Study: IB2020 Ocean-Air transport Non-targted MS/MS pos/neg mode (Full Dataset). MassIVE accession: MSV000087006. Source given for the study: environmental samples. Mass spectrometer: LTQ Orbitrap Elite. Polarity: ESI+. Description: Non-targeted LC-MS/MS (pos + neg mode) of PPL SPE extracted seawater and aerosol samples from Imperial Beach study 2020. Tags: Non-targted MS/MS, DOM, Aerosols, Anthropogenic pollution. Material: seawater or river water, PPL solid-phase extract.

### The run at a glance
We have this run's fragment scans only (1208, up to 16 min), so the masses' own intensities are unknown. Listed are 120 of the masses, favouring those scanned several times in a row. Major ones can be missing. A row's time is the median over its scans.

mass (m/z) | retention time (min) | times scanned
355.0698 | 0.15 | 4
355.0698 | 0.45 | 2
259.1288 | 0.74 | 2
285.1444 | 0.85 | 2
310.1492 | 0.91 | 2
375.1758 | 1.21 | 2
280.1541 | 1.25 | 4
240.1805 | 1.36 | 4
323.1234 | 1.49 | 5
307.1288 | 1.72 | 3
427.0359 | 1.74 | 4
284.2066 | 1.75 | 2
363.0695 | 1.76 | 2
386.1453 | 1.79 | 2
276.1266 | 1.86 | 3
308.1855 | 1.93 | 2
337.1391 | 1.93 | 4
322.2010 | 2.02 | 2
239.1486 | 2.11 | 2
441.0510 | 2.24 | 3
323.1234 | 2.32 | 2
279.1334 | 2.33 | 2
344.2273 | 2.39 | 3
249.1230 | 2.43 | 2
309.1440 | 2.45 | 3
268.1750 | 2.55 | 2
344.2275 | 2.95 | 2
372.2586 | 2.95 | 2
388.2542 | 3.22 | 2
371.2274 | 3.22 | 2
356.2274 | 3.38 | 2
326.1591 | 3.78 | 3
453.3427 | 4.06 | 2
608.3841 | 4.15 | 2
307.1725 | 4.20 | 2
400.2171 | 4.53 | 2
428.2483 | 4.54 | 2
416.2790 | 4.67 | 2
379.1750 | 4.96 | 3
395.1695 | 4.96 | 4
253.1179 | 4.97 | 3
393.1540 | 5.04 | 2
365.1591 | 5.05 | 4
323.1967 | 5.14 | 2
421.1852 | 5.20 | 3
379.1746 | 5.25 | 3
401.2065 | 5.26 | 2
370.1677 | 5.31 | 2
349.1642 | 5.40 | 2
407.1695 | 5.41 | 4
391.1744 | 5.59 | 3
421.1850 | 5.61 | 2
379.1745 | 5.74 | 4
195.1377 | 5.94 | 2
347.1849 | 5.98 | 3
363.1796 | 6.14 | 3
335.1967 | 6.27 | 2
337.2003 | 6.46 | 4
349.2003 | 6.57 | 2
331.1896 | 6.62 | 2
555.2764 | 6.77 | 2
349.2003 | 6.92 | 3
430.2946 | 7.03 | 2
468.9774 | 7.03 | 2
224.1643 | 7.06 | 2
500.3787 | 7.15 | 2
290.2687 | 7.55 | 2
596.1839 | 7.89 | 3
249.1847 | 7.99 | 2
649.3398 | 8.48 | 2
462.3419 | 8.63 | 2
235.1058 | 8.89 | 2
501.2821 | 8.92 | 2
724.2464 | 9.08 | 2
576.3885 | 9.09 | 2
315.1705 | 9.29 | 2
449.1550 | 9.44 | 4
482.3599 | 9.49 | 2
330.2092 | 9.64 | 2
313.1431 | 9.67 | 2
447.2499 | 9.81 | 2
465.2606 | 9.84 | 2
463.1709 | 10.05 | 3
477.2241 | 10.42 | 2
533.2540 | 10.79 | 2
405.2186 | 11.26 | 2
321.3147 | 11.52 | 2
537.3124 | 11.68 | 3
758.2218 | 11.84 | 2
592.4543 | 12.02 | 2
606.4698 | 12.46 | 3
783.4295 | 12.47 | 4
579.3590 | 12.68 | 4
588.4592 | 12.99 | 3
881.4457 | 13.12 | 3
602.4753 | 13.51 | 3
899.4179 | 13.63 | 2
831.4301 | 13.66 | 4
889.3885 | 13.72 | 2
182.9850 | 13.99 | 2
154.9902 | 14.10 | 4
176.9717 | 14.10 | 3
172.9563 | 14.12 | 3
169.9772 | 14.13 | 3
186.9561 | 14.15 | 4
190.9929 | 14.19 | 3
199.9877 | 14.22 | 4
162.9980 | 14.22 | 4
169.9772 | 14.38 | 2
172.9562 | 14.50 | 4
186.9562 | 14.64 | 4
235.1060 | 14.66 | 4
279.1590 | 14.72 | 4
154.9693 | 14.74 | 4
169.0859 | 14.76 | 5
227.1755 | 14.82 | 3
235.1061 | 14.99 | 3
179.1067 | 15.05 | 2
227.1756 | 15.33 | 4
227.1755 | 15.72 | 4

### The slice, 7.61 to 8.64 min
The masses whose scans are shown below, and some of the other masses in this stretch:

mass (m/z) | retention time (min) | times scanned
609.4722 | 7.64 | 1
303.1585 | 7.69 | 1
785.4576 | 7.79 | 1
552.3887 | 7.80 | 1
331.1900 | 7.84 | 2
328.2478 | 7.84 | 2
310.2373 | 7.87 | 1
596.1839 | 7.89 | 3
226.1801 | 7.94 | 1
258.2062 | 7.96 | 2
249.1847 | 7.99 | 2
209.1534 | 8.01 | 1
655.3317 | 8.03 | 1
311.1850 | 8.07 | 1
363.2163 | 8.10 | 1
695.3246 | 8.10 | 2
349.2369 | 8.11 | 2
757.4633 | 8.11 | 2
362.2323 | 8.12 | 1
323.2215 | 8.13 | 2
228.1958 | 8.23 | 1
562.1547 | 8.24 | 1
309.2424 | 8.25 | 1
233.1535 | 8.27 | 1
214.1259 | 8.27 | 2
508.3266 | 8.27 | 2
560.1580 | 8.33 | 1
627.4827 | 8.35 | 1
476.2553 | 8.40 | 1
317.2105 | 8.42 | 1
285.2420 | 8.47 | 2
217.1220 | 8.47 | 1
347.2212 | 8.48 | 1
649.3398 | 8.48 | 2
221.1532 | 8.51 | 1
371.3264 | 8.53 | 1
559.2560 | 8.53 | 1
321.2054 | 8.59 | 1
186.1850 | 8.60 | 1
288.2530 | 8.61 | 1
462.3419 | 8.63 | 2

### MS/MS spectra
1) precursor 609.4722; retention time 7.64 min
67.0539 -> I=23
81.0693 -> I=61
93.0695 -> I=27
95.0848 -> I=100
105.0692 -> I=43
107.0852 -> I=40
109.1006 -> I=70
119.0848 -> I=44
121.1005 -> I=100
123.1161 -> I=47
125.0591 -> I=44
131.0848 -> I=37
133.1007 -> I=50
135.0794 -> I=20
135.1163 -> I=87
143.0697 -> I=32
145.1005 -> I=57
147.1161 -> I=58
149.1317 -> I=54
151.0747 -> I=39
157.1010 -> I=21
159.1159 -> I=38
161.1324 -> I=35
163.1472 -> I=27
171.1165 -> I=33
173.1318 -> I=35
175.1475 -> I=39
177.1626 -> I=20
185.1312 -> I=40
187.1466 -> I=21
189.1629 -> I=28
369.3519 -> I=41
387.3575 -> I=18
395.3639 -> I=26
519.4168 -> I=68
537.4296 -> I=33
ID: Best ion formula, uncertain: C36H65O7+. (p = 0.55).
Fragment ions: 67.0539 C5H7+; 81.0693 C6H9+; 93.0695 C7H9+; 95.0848 C7H11+; 105.0692 C8H9+; 107.0852 C8H11+; 109.1006 C8H13+; 119.0848 C9H11+; 121.1005 C9H13+; 123.1161 C9H15+; 125.0591 C7H9O2+; 131.0848 C10H11+; 133.1007 C10H13+; 135.0794 C9H11O+; 135.1163 C10H15+; 143.0697 C7H11O3+; 145.1005 C11H13+; 147.1161 C11H15+; 149.1317 C11H17+; 151.0747 C9H11O2+; 157.1010 C12H13+; 159.1159 C12H15+; 161.1324 C12H17+; 163.1472 C12H19+; 171.1165 C13H15+; 173.1318 C13H17+; 175.1475 C13H19+; 177.1626 C13H21+; 185.1312 C14H17+; 187.1466 C14H19+; 189.1629 C14H21+; 519.4168 C36H55O2+

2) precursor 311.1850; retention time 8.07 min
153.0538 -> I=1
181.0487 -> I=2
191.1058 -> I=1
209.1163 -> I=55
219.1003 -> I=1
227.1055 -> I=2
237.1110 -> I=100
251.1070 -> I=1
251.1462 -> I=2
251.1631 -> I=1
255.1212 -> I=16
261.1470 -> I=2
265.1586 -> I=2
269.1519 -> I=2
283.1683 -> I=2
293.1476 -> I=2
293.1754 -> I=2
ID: Best ion formula, uncertain: C17H27O5+. (p = 0.83).
Fragment ions: 209.1163 C12H17O3+; 237.1110 C13H17O4+; 255.1212 C13H19O5+

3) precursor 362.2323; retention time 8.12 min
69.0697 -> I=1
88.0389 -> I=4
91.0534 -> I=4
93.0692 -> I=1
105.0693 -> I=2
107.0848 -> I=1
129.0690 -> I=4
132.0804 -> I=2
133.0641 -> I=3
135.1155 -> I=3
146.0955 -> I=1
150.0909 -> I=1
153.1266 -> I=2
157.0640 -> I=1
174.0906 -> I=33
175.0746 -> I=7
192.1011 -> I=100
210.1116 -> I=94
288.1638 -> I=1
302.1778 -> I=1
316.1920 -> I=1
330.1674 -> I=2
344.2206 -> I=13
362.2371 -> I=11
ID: Ion C21H32NO4+, likely [M+H]+ of C21H31NO4; structure open. (p = 0.72).
Fragment ions: 88.0389 C3H6NO2+; 91.0534 C7H7+; 129.0690 C10H9+; 174.0906 C11H12NO+; 175.0746 C11H11O2+; 192.1011 C11H14NO2+; 210.1116 C11H16NO3+; 344.2206 C21H30NO3+

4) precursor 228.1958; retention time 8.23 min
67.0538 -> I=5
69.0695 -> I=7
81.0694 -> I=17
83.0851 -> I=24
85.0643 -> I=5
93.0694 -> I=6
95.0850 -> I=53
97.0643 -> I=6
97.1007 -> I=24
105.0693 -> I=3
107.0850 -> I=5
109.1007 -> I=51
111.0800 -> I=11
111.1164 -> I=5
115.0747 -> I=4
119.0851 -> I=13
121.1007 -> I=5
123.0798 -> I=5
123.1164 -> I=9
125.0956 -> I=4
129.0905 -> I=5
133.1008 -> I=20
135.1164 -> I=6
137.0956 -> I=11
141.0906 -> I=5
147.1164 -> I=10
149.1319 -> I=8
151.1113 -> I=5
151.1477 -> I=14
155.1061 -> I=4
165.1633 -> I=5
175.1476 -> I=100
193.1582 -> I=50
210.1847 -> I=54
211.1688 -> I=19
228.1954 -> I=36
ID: Composition C13H26NO2+; not identified further. (p = 1.00). Class: Fatty Acyls.
Fragment ions: 67.0538 C5H7+; 69.0695 C5H9+; 81.0694 C6H9+; 83.0851 C6H11+; 85.0643 C5H9O+; 93.0694 C7H9+; 95.0850 C7H11+; 97.0643 C6H9O+; 97.1007 C7H13+; 107.0850 C8H11+; 109.1007 C8H13+; 111.0800 C7H11O+; 111.1164 C8H15+; 119.0851 C9H11+; 121.1007 C9H13+; 123.0798 C8H11O+; 123.1164 C9H15+; 125.0956 C8H13O+; 129.0905 C7H13O2+; 133.1008 C10H13+; 135.1164 C10H15+; 141.0906 C8H13O2+; 147.1164 C11H15+; 149.1319 C11H17+; 151.1113 C10H15O+; 151.1477 C11H19+; 165.1633 C12H21+; 175.1476 C13H19+; 193.1582 C13H21O+; 210.1847 C13H24NO+; 211.1688 C13H23O2+; 228.1954 C13H26NO2+ (precursor)

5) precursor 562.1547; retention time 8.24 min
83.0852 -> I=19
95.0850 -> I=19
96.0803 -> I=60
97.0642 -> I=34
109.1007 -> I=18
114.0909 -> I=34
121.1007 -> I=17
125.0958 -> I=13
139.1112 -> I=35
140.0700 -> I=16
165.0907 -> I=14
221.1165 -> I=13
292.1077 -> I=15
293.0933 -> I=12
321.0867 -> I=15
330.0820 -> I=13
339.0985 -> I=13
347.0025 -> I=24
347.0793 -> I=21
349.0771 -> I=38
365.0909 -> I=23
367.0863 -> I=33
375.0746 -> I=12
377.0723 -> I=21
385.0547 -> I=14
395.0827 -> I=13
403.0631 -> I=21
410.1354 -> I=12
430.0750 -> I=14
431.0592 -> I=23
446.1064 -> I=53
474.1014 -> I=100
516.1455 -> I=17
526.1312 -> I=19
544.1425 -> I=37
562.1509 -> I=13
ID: The ion is best explained as C26H28NO13+.
Fragment ions: 83.0852 C6H11+; 95.0850 C7H11+; 96.0803 C6H10N+; 97.0642 C6H9O+; 109.1007 C8H13+; 114.0909 C6H12NO+; 121.1007 C9H13+; 125.0958 C8H13O+; 139.1112 C9H15O+; 140.0700 C7H10NO2+; 165.0907 C10H13O2+; 221.1165 C13H17O3+; 292.1077 C19H16O3+•; 347.0793 C10H19O13+; 349.0771 C16H15NO8+•; 367.0863 C13H19O12+; 377.0723 C17H15NO9+•; 385.0547 C19H13O9+; 395.0827 C17H17NO10+•; 403.0631 C19H15O10+; 430.0750 C20H16NO10+; 431.0592 C20H15O11+; 446.1064 C21H20NO10+; 474.1014 C22H20NO11+; 526.1312 C26H24NO11+; 544.1425 C26H26NO12+; 562.1509 C26H28NO13+ (precursor)

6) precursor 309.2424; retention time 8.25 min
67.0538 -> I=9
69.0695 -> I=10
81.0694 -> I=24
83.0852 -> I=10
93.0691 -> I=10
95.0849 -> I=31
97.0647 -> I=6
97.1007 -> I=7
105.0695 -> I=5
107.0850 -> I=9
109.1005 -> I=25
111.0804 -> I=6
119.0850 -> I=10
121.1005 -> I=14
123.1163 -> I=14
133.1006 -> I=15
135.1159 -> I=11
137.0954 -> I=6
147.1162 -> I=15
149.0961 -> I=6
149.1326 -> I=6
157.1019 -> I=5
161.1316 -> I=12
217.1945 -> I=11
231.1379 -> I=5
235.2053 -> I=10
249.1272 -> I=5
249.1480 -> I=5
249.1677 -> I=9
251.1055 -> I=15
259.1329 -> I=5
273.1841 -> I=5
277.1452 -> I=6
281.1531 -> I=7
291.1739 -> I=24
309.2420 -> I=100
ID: Composition C19H33O3+; not identified further. (p = 1.00).
Fragment ions: 67.0538 C5H7+; 69.0695 C5H9+; 81.0694 C6H9+; 83.0852 C6H11+; 93.0691 C7H9+; 95.0849 C7H11+; 97.0647 C6H9O+; 97.1007 C7H13+; 105.0695 C8H9+; 107.0850 C8H11+; 109.1005 C8H13+; 111.0804 C7H11O+; 119.0850 C9H11+; 121.1005 C9H13+; 123.1163 C9H15+; 133.1006 C10H13+; 135.1159 C10H15+; 137.0954 C9H13O+; 147.1162 C11H15+; 149.0961 C10H13O+; 149.1326 C11H17+; 161.1316 C12H17+; 217.1945 C16H25+; 235.2053 C16H27O+; 309.2420 C19H33O3+ (precursor)

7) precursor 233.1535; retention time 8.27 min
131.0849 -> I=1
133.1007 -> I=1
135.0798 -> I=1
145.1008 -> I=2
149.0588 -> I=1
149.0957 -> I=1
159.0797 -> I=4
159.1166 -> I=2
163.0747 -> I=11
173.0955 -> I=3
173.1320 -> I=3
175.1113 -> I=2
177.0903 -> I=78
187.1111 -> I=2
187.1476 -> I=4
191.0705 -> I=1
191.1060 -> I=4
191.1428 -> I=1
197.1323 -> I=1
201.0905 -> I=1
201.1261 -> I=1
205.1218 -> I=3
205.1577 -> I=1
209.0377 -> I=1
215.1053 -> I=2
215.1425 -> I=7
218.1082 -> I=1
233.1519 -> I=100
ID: Composition C15H21O2+; not identified further. (p = 1.00).
Fragment ions: 159.0797 C11H11O+; 163.0747 C10H11O2+; 173.0955 C12H13O+; 177.0903 C11H13O2+; 187.1476 C14H19+; 191.1060 C12H15O2+; 215.1425 C15H19O+; 233.1519 C15H21O2+ (precursor)

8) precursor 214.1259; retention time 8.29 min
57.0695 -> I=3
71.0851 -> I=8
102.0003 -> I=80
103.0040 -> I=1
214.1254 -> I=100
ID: [M+H]+ of C11H19NOS: Octhilinone, CCCCCCCCn1sccc1=O. (p = 0.97).
Possible structures for C11H19NOS [M+H]+ (probability): 97% Octhilinone, CCCCCCCCn1sccc1=O; 3% none of these
Fragment ions: 71.0851 C5H11+; 102.0003 C3H4NOS+; 214.1254 C11H20NOS+ (precursor)

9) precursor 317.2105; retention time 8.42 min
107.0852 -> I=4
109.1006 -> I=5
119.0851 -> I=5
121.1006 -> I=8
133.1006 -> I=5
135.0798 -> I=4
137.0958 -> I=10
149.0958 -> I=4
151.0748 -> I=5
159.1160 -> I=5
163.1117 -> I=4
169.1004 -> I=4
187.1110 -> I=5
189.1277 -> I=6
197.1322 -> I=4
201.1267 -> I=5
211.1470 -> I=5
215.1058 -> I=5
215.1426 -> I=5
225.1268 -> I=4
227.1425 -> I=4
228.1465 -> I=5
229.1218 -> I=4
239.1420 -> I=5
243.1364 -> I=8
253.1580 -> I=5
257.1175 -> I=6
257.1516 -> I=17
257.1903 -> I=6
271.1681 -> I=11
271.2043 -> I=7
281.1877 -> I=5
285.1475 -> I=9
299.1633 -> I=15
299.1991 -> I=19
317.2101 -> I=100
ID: Composition C20H29O3+; not identified further. (p = 0.99).
Fragment ions: 107.0852 C8H11+; 109.1006 C8H13+; 119.0851 C9H11+; 121.1006 C9H13+; 133.1006 C10H13+; 135.0798 C9H11O+; 137.0958 C9H13O+; 149.0958 C10H13O+; 151.0748 C9H11O2+; 159.1160 C12H15+; 163.1117 C11H15O+; 169.1004 C13H13+; 187.1110 C13H15O+; 197.1322 C15H17+; 201.1267 C14H17O+; 211.1470 C16H19+; 215.1058 C14H15O2+; 215.1426 C15H19O+; 227.1425 C16H19O+; 229.1218 C15H17O2+; 239.1420 C17H19O+; 243.1364 C16H19O2+; 253.1580 C18H21O+; 257.1516 C17H21O2+; 271.1681 C18H23O2+; 271.2043 C19H27O+; 281.1877 C20H25O+; 299.1991 C20H27O2+; 317.2101 C20H29O3+ (precursor)

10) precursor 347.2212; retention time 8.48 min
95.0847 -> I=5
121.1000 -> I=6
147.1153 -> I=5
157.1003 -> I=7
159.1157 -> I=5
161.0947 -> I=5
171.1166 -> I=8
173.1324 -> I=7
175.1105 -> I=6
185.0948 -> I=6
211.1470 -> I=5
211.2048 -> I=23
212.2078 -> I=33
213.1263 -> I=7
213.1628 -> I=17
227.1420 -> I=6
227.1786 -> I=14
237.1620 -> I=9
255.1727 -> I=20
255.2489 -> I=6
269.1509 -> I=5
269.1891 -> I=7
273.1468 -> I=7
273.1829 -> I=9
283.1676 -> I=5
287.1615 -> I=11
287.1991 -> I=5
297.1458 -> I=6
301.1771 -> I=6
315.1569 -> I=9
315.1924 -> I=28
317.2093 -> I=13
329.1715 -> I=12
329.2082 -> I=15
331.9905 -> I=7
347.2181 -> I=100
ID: Ion C21H31O4+, likely [M+H]+ of C21H30O4; structure open. (p = 0.72).
Possible structures for C21H30O4 [M+H]+ (probability): 7% C=C1CC23CC1CCC2C1(C(=O)OC)CCCC(C)C1C3C(=O)OC; 5% COC(=O)CC1CCC2C3=CC=CC3(C)CCC2C1(C)CC(=O)OC; 3% COC(=O)CC1(C)CCCC2(C)C3Cc4occc4CC3CCC12O; 85% none of these
Fragment ions: 95.0847 C7H11+; 121.1000 C9H13+; 147.1153 C11H15+; 157.1003 C12H13+; 159.1157 C12H15+; 161.0947 C11H13O+; 171.1166 C13H15+; 173.1324 C13H17+; 175.1105 C12H15O+; 185.0948 C13H13O+; 211.1470 C16H19+; 211.2048 C14H27O+; 213.1263 C15H17O+; 213.1628 C16H21+; 227.1420 C16H19O+; 227.1786 C17H23+; 237.1620 C18H21+; 255.1727 C18H23O+; 269.1891 C19H25O+; 273.1468 C17H21O3+; 273.1829 C18H25O2+; 283.1676 C19H23O2+; 287.1991 C19H27O2+; 317.2093 C20H29O3+; 347.2181 C21H31O4+ (precursor)

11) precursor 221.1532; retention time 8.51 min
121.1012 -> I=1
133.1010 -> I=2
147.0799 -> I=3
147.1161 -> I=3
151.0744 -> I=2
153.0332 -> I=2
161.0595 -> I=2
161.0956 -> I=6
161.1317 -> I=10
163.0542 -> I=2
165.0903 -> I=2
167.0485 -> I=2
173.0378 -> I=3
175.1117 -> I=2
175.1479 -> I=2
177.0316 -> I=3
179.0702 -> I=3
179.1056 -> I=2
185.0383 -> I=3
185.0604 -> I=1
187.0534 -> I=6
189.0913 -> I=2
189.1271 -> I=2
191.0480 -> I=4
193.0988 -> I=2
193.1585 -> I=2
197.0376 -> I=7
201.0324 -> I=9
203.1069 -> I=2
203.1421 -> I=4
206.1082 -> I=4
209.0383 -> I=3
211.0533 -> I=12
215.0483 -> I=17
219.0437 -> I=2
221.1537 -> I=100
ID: Ion C14H21O2+, likely [M+H]+ of C14H20O2; structure open.

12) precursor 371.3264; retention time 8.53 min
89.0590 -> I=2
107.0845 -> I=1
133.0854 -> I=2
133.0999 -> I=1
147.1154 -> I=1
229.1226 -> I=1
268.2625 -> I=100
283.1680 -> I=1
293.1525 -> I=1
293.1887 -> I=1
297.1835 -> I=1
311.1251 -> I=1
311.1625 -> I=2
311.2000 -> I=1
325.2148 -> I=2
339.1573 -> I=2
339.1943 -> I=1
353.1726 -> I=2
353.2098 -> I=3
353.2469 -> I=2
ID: Composition C21H43N2O3+; not identified further. (p = 0.99).
Fragment ions: 268.2625 C17H34NO+

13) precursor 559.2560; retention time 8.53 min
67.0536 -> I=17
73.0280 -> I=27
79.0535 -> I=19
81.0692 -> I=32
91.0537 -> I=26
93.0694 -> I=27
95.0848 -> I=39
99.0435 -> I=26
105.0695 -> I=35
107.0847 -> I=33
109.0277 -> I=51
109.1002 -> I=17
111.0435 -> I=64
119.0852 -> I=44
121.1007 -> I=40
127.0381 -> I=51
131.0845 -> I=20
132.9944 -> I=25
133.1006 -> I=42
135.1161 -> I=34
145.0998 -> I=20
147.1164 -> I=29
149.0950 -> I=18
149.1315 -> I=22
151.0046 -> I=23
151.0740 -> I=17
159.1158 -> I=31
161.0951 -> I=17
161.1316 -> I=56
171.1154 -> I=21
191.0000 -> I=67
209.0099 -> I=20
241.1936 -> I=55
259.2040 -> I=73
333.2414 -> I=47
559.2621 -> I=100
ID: Candidate ion formulas, none certain: C27H43O10S+ 0.70. Assuming C27H43O10S+: peaks explained: 333.2414 C21H33O3+, 259.2040 C18H27O+, 241.1936 C18H25+, 209.0099 C6H9O6S+, 191.0000 C6H7O5S+, 171.1154 C13H15+, 161.1316 C12H17+, 161.0951 C11H13O+, 159.1158 C12H15+, 151.0740 C9H11O2+, 151.0046 C4H7O4S+, 149.1315 C11H17+, 149.0950 C10H13O+, 147.1164 C11H15+, 145.0998 C11H13+, 135.1161 C10H15+, 133.1006 C10H13+, 132.9944 C4H5O3S+, 131.0845 C10H11+, 127.0381 C6H7O3+, 121.1007 C9H13+, 119.0852 C9H11+, 111.0435 C6H7O2+, 109.1002 C8H13+, 109.0277 C6H5O2+, 107.0847 C8H11+, 105.0695 C8H9+, 99.0435 C5H7O2+, 95.0848 C7H11+, 93.0694 C7H9+, 91.0537 C7H7+, 81.0692 C6H9+, 79.0535 C6H7+, 73.0280 C3H5O2+, 67.0536 C5H7+.

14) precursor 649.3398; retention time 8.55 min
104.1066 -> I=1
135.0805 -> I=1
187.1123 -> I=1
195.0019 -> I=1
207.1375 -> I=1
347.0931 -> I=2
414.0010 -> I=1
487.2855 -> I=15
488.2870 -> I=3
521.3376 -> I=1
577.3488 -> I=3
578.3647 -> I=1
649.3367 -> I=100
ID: Ion C29H54NaO14+, likely [M+Na]+ of C29H54O14; structure open. (p = 0.96). Class: Glycerolipids.
Fragment ions: 135.0805 C9H11O+; 207.1375 C13H19O2+; 347.0931 C12H20NaO10+; 487.2855 C23H44NaO9+; 649.3367 C29H54NaO14+ (precursor)

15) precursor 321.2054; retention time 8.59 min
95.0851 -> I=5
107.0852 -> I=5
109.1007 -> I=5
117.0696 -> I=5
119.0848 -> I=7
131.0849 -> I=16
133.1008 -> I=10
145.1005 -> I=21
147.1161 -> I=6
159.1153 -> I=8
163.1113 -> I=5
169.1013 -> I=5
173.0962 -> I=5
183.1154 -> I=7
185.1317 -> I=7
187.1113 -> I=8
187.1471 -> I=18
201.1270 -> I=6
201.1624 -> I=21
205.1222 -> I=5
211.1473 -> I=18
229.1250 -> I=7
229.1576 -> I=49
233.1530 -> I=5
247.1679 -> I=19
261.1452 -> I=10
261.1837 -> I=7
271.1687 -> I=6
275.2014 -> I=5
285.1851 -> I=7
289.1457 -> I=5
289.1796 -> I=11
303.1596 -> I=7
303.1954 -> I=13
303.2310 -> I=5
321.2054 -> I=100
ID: Composition C19H29O4+; not identified further. (p = 0.99).
Fragment ions: 95.0851 C7H11+; 107.0852 C8H11+; 109.1007 C8H13+; 117.0696 C9H9+; 119.0848 C9H11+; 131.0849 C10H11+; 133.1008 C10H13+; 145.1005 C11H13+; 147.1161 C11H15+; 159.1153 C12H15+; 163.1113 C11H15O+; 185.1317 C14H17+; 187.1113 C13H15O+; 187.1471 C14H19+; 201.1270 C14H17O+; 201.1624 C15H21+; 205.1222 C13H17O2+; 211.1473 C16H19+; 229.1576 C16H21O+; 233.1530 C15H21O2+; 247.1679 C16H23O2+; 261.1837 C17H25O2+; 271.1687 C18H23O2+; 321.2054 C19H29O4+ (precursor)

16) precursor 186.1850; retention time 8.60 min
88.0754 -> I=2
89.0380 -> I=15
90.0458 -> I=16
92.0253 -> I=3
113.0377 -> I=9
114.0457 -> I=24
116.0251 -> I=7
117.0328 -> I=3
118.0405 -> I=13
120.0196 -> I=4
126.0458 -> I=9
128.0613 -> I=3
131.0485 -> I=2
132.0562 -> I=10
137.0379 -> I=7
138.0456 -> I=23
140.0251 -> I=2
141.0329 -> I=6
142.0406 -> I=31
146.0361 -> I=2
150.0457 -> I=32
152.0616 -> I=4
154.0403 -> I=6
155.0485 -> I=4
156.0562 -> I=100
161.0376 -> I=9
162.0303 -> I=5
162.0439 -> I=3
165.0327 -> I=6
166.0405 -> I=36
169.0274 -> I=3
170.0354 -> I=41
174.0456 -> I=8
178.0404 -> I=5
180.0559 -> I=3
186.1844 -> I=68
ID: Not annotated.

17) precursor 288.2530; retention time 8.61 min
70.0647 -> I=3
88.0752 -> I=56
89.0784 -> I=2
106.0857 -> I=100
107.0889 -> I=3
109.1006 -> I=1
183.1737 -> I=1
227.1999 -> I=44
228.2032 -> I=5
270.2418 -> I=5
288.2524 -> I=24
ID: C16H33NO3, seen as [M+H]+. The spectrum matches Lauryl diethanolamide, OCCN(CCO)C(=O)CCCCCCCCCCC (MSI level 2). Branching and double-bond position are not determined by this spectrum. Class: Lipids and lipid-like molecules / Fatty Acyls.
Fragment ions: 70.0647 C4H8N+; 88.0752 C4H10NO+; 106.0857 C4H12NO2+; 227.1999 C14H27O2+; 270.2418 C16H32NO2+; 288.2524 C16H34NO3+ (precursor)

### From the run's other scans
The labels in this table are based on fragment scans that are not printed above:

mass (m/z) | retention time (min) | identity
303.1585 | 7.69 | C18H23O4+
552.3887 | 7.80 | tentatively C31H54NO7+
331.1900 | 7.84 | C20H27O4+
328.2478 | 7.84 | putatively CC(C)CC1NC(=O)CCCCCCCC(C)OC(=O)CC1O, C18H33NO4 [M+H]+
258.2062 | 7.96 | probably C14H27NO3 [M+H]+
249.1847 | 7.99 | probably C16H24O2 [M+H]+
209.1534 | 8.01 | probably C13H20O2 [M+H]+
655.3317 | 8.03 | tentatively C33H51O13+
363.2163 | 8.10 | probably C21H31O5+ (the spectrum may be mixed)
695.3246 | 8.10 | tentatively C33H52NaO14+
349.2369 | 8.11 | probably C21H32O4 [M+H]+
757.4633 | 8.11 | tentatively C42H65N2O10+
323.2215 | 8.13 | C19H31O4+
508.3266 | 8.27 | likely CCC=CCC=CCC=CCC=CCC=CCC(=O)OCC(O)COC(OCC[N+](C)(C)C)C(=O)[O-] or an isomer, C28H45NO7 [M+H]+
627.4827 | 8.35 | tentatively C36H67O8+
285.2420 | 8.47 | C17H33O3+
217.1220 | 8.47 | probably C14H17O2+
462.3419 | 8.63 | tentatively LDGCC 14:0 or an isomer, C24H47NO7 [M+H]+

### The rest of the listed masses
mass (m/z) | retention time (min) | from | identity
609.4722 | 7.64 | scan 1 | tentatively C36H65O7+
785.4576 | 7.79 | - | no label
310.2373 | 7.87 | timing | probably [M+H-H2O]+ of the molecule that gives 328.2478 (putatively CC(C)CC1NC(=O)CCCCCCCC(C)OC(=O)CC1O)
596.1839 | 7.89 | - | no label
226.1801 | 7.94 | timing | probably [M+NH4]+ of the molecule that gives 209.1534 (C13H20O2)
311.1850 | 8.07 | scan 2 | tentatively C17H27O5+
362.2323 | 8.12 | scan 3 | probably C21H31NO4 [M+H]+
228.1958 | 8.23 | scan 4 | C13H26NO2+
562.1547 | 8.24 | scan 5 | C26H28NO13+
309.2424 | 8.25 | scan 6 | C19H33O3+
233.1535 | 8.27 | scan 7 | C15H21O2+
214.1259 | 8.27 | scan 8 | Octhilinone, C11H19NOS [M+H]+, usually a lab contaminant
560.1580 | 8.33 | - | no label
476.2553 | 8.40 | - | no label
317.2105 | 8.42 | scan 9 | C20H29O3+
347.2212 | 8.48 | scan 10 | probably C21H30O4 [M+H]+
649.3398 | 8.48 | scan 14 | probably C29H54O14 [M+Na]+
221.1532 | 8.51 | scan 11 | probably C14H20O2 [M+H]+
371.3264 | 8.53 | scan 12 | C21H43N2O3+
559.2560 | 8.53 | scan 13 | no label
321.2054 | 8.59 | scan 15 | C19H29O4+
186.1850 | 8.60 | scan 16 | no label
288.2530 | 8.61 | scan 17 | putatively Lauryl diethanolamide or an isomer, C16H33NO3 [M+H]+, usually a lab contaminant

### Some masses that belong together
- At 7.84 min, 2 masses probably come from one molecule, putatively CC(C)CC1NC(=O)CCCCCCCC(C)OC(=O)CC1O (C18H33NO4): 328.2478 [M+H]+ and 310.2373 [M+H-H2O]+.
- At 8.01 min, 2 masses probably come from one molecule, C13H20O2: 209.1534 [M+H]+ and 226.1801 [M+NH4]+.